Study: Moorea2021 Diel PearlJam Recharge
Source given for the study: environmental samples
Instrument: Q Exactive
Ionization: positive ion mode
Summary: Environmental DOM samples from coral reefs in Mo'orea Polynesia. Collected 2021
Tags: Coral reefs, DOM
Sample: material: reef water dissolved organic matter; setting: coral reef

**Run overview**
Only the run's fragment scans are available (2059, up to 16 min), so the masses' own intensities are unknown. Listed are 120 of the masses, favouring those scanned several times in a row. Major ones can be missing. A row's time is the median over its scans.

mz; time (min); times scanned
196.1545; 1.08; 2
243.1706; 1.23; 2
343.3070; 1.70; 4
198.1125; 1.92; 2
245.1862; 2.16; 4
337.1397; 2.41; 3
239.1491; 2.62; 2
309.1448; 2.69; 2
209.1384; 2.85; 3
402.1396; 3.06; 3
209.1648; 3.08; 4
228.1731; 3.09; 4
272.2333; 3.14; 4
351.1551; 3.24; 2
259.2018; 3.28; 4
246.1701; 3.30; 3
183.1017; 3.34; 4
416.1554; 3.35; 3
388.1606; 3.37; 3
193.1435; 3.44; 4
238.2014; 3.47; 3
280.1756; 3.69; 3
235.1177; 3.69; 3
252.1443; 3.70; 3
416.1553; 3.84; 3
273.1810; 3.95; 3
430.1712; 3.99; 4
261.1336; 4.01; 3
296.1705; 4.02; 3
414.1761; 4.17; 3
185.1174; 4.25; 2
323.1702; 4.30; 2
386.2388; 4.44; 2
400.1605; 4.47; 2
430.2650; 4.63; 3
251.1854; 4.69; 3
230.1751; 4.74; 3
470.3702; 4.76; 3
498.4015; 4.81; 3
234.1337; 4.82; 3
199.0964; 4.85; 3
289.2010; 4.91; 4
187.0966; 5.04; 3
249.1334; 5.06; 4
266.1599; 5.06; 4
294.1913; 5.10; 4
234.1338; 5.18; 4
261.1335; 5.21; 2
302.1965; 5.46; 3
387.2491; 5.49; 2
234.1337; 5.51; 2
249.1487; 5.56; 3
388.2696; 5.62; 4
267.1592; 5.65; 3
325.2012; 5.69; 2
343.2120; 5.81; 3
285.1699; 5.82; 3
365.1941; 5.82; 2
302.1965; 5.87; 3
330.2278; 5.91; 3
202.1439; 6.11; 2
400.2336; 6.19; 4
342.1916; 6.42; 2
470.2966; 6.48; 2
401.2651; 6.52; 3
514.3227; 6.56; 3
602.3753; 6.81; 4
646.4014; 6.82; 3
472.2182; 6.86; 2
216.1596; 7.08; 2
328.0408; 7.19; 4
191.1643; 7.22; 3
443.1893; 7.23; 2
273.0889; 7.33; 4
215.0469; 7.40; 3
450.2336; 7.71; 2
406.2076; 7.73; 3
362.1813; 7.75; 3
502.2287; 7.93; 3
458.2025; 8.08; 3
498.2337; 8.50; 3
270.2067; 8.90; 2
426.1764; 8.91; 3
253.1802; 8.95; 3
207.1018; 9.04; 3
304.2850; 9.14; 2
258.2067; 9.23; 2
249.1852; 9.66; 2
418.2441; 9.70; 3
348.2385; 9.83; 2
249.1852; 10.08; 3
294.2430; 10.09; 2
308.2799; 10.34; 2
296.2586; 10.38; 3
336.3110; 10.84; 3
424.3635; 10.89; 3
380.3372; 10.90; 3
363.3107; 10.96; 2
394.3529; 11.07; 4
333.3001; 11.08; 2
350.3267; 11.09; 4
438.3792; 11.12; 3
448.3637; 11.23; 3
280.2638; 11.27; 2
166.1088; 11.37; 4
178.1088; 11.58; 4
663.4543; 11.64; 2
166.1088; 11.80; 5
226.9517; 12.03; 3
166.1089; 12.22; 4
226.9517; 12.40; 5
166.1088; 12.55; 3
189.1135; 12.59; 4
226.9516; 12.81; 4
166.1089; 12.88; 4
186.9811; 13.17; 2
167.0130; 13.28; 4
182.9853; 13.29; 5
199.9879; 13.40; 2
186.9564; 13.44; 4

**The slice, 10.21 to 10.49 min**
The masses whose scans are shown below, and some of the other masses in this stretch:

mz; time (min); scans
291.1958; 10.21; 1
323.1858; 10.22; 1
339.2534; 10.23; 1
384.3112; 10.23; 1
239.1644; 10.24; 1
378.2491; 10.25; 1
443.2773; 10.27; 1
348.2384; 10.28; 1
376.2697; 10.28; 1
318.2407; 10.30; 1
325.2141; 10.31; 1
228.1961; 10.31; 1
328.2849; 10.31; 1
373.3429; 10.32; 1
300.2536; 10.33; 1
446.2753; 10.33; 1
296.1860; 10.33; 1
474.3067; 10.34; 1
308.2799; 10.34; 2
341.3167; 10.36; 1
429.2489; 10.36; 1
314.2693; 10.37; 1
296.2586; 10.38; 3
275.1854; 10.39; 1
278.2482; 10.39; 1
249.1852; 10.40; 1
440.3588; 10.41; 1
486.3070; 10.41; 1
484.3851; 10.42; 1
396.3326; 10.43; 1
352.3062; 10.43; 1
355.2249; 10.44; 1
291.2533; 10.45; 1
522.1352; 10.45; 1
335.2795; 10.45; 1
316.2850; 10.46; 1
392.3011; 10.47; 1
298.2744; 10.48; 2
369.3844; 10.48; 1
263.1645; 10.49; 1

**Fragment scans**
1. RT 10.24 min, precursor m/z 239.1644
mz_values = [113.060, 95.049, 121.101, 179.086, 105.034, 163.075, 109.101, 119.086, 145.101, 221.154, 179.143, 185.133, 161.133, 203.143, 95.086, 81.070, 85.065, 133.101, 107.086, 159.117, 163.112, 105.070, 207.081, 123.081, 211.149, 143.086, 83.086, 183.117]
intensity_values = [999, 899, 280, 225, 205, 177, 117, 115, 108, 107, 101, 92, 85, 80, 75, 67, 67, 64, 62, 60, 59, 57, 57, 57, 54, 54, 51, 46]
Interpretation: Composition C14H23O3+; not identified further. (p = 1.00).
Peaks:
221.154 C14H21O2+ loss of H2O
203.143 C14H19O+ loss of 2 H2O
185.133 C14H17+ loss of 3 H2O
179.143 C12H19O+ loss of C2H4O2
163.112 C11H15O+ loss of C3H8O2
161.133 C12H17+ loss of C2H6O3
159.117 C12H15+
145.101 C11H13+
143.086 C11H11+
133.101 C10H13+
123.081 C8H11O+
121.101 C9H13+
119.086 C9H11+
113.060 C6H9O2+
109.101 C8H13+
107.086 C8H11+
105.070 C8H9+
105.034 C7H5O+
95.086 C7H11+
95.049 C6H7O+
85.065 C5H9O+
83.086 C6H11+
81.070 C6H9+

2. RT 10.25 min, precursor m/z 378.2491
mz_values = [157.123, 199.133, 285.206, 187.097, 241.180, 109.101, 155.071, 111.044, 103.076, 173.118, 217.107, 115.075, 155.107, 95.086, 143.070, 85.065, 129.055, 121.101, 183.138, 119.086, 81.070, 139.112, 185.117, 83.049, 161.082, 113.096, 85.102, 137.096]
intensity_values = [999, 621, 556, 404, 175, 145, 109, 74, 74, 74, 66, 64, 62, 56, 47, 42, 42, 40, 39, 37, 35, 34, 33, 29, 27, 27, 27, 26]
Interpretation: Ion C18H36NO7+, likely [M+NH4]+ of C18H32O7; structure open. (p = 0.99). Likely class: Fatty Acyls.
Peaks:
285.206 C16H29O4+ loss of C2H7NO3
241.180 C14H25O3+
217.107 C10H17O5+
199.133 C11H19O3+
187.097 C9H15O4+
173.118 C9H17O3+
157.123 C9H17O2+
155.107 C9H15O2+
155.071 C8H11O3+
143.070 C7H11O3+
129.055 C6H9O3+
115.075 C6H11O2+
111.044 C6H7O2+
109.101 C8H13+
103.076 C5H11O2+
95.086 C7H11+
85.065 C5H9O+

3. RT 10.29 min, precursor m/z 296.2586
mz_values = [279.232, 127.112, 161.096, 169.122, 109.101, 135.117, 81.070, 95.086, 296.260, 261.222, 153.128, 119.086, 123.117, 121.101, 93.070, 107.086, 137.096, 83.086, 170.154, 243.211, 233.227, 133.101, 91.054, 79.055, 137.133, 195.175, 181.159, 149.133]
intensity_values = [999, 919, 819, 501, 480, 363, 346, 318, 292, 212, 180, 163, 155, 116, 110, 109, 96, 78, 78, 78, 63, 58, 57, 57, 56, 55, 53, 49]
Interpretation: Composition C18H34NO2+; not identified further. (p = 1.00).
Peaks:
296.260 precursor
279.232 C18H31O2+ loss of NH3
261.222 C18H29O+ loss of H2O + NH3
243.211 C18H27+ loss of 2 H2O + NH3
233.227 C17H29+ loss of CH5NO2
195.175 C13H23O+
181.159 C12H21O+
170.154 C10H20NO+
169.122 C10H17O2+
161.096 C11H13O+
153.128 C10H17O+
149.133 C11H17+
137.133 C10H17+
137.096 C9H13O+
135.117 C10H15+
133.101 C10H13+
127.112 C8H15O+
123.117 C9H15+
121.101 C9H13+
119.086 C9H11+
109.101 C8H13+
107.086 C8H11+
95.086 C7H11+
93.070 C7H9+
91.054 C7H7+
83.086 C6H11+
81.070 C6H9+
79.055 C6H7+

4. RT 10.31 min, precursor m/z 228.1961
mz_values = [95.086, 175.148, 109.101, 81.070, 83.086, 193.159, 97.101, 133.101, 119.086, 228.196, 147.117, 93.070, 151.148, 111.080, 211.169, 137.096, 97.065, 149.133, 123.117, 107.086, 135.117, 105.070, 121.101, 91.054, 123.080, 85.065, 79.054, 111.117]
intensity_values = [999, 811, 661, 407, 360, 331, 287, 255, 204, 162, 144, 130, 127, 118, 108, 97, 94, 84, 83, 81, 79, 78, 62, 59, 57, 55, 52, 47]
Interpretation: Composition C13H26NO2+; not identified further. (p = 1.00). Likely class: Fatty Acyls.
Peaks:
228.196 precursor
211.169 C13H23O2+ loss of NH3
193.159 C13H21O+ loss of H2O + NH3
175.148 C13H19+ loss of 2 H2O + NH3
151.148 C11H19+ loss of C2H7NO2
149.133 C11H17+
147.117 C11H15+
135.117 C10H15+
133.101 C10H13+
123.117 C9H15+
123.080 C8H11O+
121.101 C9H13+
119.086 C9H11+
111.117 C8H15+
111.080 C7H11O+
109.101 C8H13+
107.086 C8H11+
105.070 C8H9+
97.101 C7H13+
97.065 C6H9O+
95.086 C7H11+
93.070 C7H9+
91.054 C7H7+
85.065 C5H9O+
83.086 C6H11+
81.070 C6H9+
79.054 C6H7+

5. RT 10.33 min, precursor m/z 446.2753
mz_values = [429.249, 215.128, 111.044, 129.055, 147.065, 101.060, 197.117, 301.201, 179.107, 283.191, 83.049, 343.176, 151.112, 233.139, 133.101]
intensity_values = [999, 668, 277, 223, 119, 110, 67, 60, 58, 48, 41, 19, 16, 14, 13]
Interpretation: Composition C22H40NO8+; not identified further. (p = 1.00).
Peaks:
429.249 C22H37O8+ loss of NH3
301.201 C16H29O5+
283.191 C16H27O4+
215.128 C11H19O4+
197.117 C11H17O3+
179.107 C11H15O2+
147.065 C6H11O4+
129.055 C6H9O3+
111.044 C6H7O2+
101.060 C5H9O2+
83.049 C5H7O+

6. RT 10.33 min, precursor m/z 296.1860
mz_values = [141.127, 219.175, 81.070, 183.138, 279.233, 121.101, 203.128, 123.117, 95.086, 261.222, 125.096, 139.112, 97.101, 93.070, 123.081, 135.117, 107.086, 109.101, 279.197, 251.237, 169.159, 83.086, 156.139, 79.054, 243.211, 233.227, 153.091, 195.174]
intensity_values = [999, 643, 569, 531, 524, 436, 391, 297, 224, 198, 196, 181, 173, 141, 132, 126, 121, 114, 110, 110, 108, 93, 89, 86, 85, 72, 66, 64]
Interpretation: Composition C16H26NO4+; not identified further. (p = 0.98).
Ranked candidates for C16H22O4 [M+NH4]+:
10-oxo-10-phenoxydecanoic acid, O=C(O)CCCCCCCCC(=O)Oc1ccccc1: 0.27
bis(prop-1-ynyl) decanedioate, CC#COC(=O)CCCCCCCCC(=O)OC#CC: 0.06
other: 0.67
Peaks:
219.175 C15H23O+ loss of CH3NO3
203.128 C10H19O4+ loss of C6H7N
195.174 C13H23O+
183.138 C11H19O2+
169.159 C11H21O+
156.139 C9H18NO+
153.091 C9H13O2+
141.127 C9H17O+
139.112 C9H15O+
135.117 C10H15+
125.096 C8H13O+
123.117 C9H15+
123.081 C8H11O+
121.101 C9H13+
109.101 C8H13+
107.086 C8H11+
97.101 C7H13+
95.086 C7H11+
93.070 C7H9+
83.086 C6H11+
81.070 C6H9+
79.054 C6H7+

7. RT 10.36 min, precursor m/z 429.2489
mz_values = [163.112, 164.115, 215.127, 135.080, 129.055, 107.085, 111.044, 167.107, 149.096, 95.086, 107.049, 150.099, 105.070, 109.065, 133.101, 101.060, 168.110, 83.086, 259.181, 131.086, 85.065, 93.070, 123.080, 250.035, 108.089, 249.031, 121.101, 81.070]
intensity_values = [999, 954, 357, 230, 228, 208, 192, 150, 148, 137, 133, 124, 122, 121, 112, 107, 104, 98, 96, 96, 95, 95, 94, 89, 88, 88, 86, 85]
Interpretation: Ion C22H37O8+, likely [M+H]+ of C22H36O8; structure open. This scan alone may not settle the call. (p = 0.75).
Ranked candidates:
CC1(C)COC(=O)CCCCC(=O)OCC(C)(C)COC(=O)CCCCC(=O)OC1 as [M+H]+: 0.37
1,7-dioxacyclotridecane-8,13-dione, O=C1CCCCC(=O)OCCCCCO1 as [2M+H]+: 0.05
other: 0.58
Peaks:
215.127 C11H19O4+
167.107 C10H15O2+
163.112 C11H15O+
149.096 C10H13O+
135.080 C9H11O+
133.101 C10H13+
131.086 C10H11+
129.055 C6H9O3+
123.080 C8H11O+
121.101 C9H13+
111.044 C6H7O2+
109.065 C7H9O+
107.085 C8H11+
107.049 C7H7O+
105.070 C8H9+
101.060 C5H9O2+
95.086 C7H11+
93.070 C7H9+
85.065 C5H9O+
83.086 C6H11+
81.070 C6H9+

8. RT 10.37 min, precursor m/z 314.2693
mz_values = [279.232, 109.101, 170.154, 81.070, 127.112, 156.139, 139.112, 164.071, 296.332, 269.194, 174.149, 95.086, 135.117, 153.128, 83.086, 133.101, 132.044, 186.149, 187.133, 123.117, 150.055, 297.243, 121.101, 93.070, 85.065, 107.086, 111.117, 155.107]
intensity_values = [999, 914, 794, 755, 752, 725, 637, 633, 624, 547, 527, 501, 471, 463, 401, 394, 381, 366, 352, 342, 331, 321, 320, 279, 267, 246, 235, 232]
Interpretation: Composition C18H36NO3+; not identified further. (p = 1.00).
Peaks:
297.243 C18H33O3+ loss of NH3
279.232 C18H31O2+ loss of H2O + NH3
187.133 C10H19O3+
186.149 C10H20NO2+
174.149 C9H20NO2+
170.154 C10H20NO+
156.139 C9H18NO+
155.107 C9H15O2+
153.128 C10H17O+
139.112 C9H15O+
135.117 C10H15+
133.101 C10H13+
127.112 C8H15O+
123.117 C9H15+
121.101 C9H13+
111.117 C8H15+
109.101 C8H13+
107.086 C8H11+
95.086 C7H11+
93.070 C7H9+
85.065 C5H9O+
83.086 C6H11+
81.070 C6H9+

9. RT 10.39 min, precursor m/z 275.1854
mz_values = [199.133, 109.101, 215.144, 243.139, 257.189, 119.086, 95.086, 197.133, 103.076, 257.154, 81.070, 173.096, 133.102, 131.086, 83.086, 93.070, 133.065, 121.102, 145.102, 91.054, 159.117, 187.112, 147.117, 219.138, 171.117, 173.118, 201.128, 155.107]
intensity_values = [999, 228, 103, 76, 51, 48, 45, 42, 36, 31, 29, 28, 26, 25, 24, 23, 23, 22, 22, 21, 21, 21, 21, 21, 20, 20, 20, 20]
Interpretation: Ion C14H27O5+, likely [M+H]+ of C14H26O5; structure open. (p = 0.92). Likely class: Fatty Acyls.
Peaks:
199.133 C11H19O3+ loss of C3H8O2
119.086 C9H11+
109.101 C8H13+
95.086 C7H11+

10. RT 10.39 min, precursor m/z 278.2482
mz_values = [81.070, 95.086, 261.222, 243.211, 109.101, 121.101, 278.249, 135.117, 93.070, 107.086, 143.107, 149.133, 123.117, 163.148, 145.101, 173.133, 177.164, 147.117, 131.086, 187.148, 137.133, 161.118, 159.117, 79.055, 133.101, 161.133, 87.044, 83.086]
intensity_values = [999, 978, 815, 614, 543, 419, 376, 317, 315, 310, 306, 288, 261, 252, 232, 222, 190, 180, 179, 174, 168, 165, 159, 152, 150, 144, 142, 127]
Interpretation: Composition C18H32NO+; not identified further. (p = 0.96).
Peaks:
278.249 precursor
261.222 C18H29O+ loss of NH3
243.211 C18H27+ loss of H2O + NH3
177.164 C13H21+
163.148 C12H19+
161.133 C12H17+
149.133 C11H17+
147.117 C11H15+
145.101 C11H13+
137.133 C10H17+
135.117 C10H15+
133.101 C10H13+
131.086 C10H11+
123.117 C9H15+
121.101 C9H13+
109.101 C8H13+
107.086 C8H11+
95.086 C7H11+
93.070 C7H9+
83.086 C6H11+
81.070 C6H9+
79.055 C6H7+

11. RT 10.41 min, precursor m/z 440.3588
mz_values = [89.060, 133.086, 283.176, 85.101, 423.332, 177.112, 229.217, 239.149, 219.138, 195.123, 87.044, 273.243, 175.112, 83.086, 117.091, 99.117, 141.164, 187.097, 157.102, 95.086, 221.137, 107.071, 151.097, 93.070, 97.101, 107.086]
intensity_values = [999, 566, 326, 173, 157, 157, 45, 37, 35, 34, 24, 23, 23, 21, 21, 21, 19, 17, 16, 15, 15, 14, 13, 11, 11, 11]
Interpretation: Ion C22H50NO7+, likely [M+NH4]+ of C22H46O7; structure open. (p = 0.99). Likely class: Organooxygen compounds.
Ranked candidates for C22H46O7 [M+NH4]+:
CCCCCCCCCCOCCOCCOCCOCCOCCOCCO: 0.45
CC(C)CCCCCCCOCCOCCOCCOCCOCCOCCO: 0.06
other: 0.49
Peaks:
423.332 C22H47O7+ loss of NH3
283.176 C12H27O7+
229.217 C14H29O2+
177.112 C8H17O4+
133.086 C6H13O3+
89.060 C4H9O2+
85.101 C6H13+

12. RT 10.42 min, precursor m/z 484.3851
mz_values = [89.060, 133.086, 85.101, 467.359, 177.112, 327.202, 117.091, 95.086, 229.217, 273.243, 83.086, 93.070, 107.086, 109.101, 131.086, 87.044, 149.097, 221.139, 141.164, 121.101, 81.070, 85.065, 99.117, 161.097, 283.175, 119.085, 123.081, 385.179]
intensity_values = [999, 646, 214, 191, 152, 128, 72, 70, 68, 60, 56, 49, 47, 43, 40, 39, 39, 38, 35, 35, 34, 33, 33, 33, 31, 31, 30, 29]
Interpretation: Ion C24H54NO8+, likely [M+NH4]+ of C24H50O8; structure open. (p = 0.99). Likely class: Organooxygen compounds.
Ranked candidates for C24H50O8 [M+NH4]+:
CCCCCCCCCCOCCOCCOCCOCCOCCOCCOCCO: 0.50
other: 0.50
Peaks:
467.359 C24H51O8+ loss of NH3
327.202 C14H31O8+
229.217 C14H29O2+
177.112 C8H17O4+
133.086 C6H13O3+
131.086 C10H11+
117.091 C6H13O2+
109.101 C8H13+
107.086 C8H11+
95.086 C7H11+
93.070 C7H9+
89.060 C4H9O2+
85.101 C6H13+
83.086 C6H11+

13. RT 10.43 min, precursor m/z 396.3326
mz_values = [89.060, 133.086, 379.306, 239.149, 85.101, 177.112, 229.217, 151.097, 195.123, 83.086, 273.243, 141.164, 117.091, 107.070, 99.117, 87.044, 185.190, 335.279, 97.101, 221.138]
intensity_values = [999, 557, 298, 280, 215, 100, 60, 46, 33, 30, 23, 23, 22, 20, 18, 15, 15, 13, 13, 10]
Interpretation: [M+NH4]+ of C20H42O6; a weak lead is 2-[2-[2-[2-(2-decoxyethoxy)ethoxy]ethoxy]ethoxy]ethanol, CCCCCCCCCCOCCOCCOCCOCCOCCO or something close to it. (p = 0.51). Likely class: Organooxygen compounds.
Peaks:
379.306 C20H43O6+ loss of NH3
239.149 C10H23O6+
177.112 C8H17O4+
151.097 C6H15O4+
133.086 C6H13O3+
89.060 C4H9O2+
85.101 C6H13+

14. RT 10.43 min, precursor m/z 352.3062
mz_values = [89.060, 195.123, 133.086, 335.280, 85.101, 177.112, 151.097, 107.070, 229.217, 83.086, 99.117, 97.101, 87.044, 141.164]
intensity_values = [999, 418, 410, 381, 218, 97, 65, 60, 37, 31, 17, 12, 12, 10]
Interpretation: Ion C18H42NO5+, likely [M+NH4]+ of C18H38O5; structure open. (p = 0.99). Likely class: Organooxygen compounds.
Ranked candidates for C18H38O5 [M+NH4]+:
2-[2-[2-(2-decoxyethoxy)ethoxy]ethoxy]ethanol, CCCCCCCCCCOCCOCCOCCOCCO: 0.37
2-[2-[2-[2-(8-methylnonoxy)ethoxy]ethoxy]ethoxy]ethanol, CC(C)CCCCCCCOCCOCCOCCOCCO: 0.05
other: 0.58
Peaks:
335.280 C18H39O5+ loss of NH3
195.123 C8H19O5+
151.097 C6H15O4+
107.070 C4H11O3+
85.101 C6H13+

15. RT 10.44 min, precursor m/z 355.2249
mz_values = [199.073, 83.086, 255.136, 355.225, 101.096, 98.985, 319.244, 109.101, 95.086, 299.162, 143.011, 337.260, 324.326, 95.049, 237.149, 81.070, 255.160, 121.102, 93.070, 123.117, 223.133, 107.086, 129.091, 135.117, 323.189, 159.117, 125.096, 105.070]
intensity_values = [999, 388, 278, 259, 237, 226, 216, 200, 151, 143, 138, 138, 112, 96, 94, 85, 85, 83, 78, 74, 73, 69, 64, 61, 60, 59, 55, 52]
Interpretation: Ion C16H36O6P+, likely [M+H]+ of C16H35O6P; structure open. (p = 0.94). Likely class: Organic phosphoric acids and derivatives.
Ranked candidates for C16H35O6P [M+H]+:
CCCCOCCOP(=O)(OCCCC)OCCOCCCC (in silico): 0.22
other: 0.78
Peaks:
355.225 precursor
299.162 C12H28O6P+ loss of C4H8
255.136 C10H24O5P+
237.149 C14H21O3+
223.133 C13H19O3+
199.073 C6H16O5P+
159.117 C12H15+
143.011 C2H8O5P+
135.117 C10H15+
129.091 C7H13O2+
125.096 C8H13O+
123.117 C9H15+
121.102 C9H13+
109.101 C8H13+
107.086 C8H11+
105.070 C8H9+
101.096 C6H13O+
98.985 H4O4P+
95.086 C7H11+
95.049 C6H7O+
93.070 C7H9+
83.086 C6H11+
81.070 C6H9+

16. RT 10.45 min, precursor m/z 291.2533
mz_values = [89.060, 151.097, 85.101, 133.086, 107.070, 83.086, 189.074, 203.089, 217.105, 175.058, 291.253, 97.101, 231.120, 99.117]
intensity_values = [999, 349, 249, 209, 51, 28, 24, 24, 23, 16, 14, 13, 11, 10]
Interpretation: Composition C16H35O4+; not identified further. (p = 1.00). Likely class: Organooxygen compounds.
Peaks:
291.253 precursor
151.097 C6H15O4+
107.070 C4H11O3+
85.101 C6H13+

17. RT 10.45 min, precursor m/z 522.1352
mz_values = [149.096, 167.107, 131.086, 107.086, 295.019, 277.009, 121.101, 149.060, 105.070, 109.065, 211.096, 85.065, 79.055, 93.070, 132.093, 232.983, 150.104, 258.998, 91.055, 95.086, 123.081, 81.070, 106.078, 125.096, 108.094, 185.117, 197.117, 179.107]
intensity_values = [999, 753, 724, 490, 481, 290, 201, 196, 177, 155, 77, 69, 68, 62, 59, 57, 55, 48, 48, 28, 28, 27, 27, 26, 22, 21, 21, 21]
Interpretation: Low-mass fragments fit 149.096 C10H13O+, 131.086 C10H11+, 121.101 C9H13+, 109.065 C7H9O+, 107.086 C8H11+, 105.070 C8H9+, 93.070 C7H9+, 85.065 C5H9O+, 79.055 C6H7+. Candidate ion formulas, none certain: C18H30NNaO13P+ 0.21.

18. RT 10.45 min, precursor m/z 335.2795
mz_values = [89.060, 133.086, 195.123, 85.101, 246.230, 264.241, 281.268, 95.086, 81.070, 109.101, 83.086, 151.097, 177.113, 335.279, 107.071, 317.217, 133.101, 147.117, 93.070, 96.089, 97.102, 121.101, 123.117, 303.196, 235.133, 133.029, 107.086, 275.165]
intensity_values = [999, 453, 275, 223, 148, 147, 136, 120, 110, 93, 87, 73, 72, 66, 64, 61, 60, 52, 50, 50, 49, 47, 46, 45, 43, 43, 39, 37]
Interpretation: Elutes with scan 14, and the two masses fit one molecule, C18H38O5, as [M+NH4]+ there and [M+H]+ here. That would make the ion C18H39O5+.
Peaks:
335.279 precursor
195.123 C8H19O5+
151.097 C6H15O4+
147.117 C11H15+
133.101 C10H13+
123.117 C9H15+
121.101 C9H13+
109.101 C8H13+
107.071 C4H11O3+
97.102 C7H13+
95.086 C7H11+
93.070 C7H9+
85.101 C6H13+
83.086 C6H11+
81.070 C6H9+

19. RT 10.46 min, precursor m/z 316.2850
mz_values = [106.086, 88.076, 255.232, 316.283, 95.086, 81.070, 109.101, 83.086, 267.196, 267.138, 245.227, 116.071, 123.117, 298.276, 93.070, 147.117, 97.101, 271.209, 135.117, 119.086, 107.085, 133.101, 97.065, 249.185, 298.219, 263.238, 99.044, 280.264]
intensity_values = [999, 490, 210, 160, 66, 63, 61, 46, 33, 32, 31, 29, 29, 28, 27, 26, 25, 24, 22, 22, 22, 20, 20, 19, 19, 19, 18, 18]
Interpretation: [M+H]+ of C18H37NO3; a weak lead is N,N-bis(2-hydroxyethyl)tetradecanamide, CCCCCCCCCCCCCC(=O)N(CCO)CCO or something close to it. (p = 0.52). Likely class: Fatty Acyls.
Peaks:
316.283 precursor
255.232 C16H31O2+ loss of C2H7NO
109.101 C8H13+
106.086 C4H12NO2+
95.086 C7H11+
88.076 C4H10NO+
83.086 C6H11+
81.070 C6H9+

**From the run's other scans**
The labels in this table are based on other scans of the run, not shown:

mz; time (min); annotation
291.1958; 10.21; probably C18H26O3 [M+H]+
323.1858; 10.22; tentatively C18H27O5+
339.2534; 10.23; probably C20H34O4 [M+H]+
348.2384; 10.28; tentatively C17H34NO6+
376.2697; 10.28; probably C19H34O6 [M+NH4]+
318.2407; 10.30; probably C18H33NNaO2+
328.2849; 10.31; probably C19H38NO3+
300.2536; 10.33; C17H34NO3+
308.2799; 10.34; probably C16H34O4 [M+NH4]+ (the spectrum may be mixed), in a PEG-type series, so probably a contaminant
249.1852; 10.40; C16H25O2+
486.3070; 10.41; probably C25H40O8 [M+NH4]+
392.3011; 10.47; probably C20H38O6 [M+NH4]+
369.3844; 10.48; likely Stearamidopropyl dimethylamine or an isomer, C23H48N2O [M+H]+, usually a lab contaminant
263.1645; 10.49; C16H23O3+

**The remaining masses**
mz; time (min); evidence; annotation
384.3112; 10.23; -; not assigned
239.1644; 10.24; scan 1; C14H23O3+
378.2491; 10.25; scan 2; probably C18H32O7 [M+NH4]+
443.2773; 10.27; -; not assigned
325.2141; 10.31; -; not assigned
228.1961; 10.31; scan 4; C13H26NO2+
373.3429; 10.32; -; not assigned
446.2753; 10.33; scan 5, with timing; probably [M+NH4]+ of the molecule that gives 429.2489 (C22H36O8)
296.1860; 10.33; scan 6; C16H26NO4+
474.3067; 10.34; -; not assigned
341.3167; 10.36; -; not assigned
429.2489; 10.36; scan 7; probably C22H36O8 [M+H]+
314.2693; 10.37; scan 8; C18H36NO3+
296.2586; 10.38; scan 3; C18H34NO2+
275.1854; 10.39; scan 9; probably C14H26O5 [M+H]+
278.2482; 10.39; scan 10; C18H32NO+
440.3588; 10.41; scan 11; probably C22H46O7 [M+NH4]+, in a PEG-type series, so probably a contaminant
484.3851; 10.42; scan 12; probably C24H50O8 [M+NH4]+, in a PEG-type series, so probably a contaminant
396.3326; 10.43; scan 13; tentatively 2-[2-[2-[2-(2-decoxyethoxy)ethoxy]ethoxy]ethoxy]ethanol or an isomer, C20H42O6 [M+NH4]+, usually a lab contaminant
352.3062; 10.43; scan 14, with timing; probably [M+NH4]+ of the molecule that gives 335.2795 (C18H38O5)
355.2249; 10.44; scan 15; probably C16H35O6P [M+H]+
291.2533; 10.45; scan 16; C16H35O4+
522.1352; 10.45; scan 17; not assigned
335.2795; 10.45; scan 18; probably C18H38O5 [M+H]+
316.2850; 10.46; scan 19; tentatively N,N-bis(2-hydroxyethyl)tetradecanamide or an isomer, C18H37NO3 [M+H]+, usually a lab contaminant
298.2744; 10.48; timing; probably [M+H-H2O]+ of the molecule that gives 316.2850 (tentatively N,N-bis(2-hydroxyethyl)tetradecanamide or an isomer), usually a lab contaminant

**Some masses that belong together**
- At 10.36 min, 2 masses probably come from one molecule, C22H36O8: 429.2489 [M+H]+ and 446.2753 [M+NH4]+.
- At 10.45 min, 2 masses probably come from one molecule, C18H38O5: 335.2795 [M+H]+ and 352.3062 [M+NH4]+.
- At 10.46 min, 2 masses probably come from one molecule, tentatively N,N-bis(2-hydroxyethyl)tetradecanamide or an isomer (C18H37NO3), usually a lab contaminant: 316.2850 [M+H]+ and 298.2744 [M+H-H2O]+.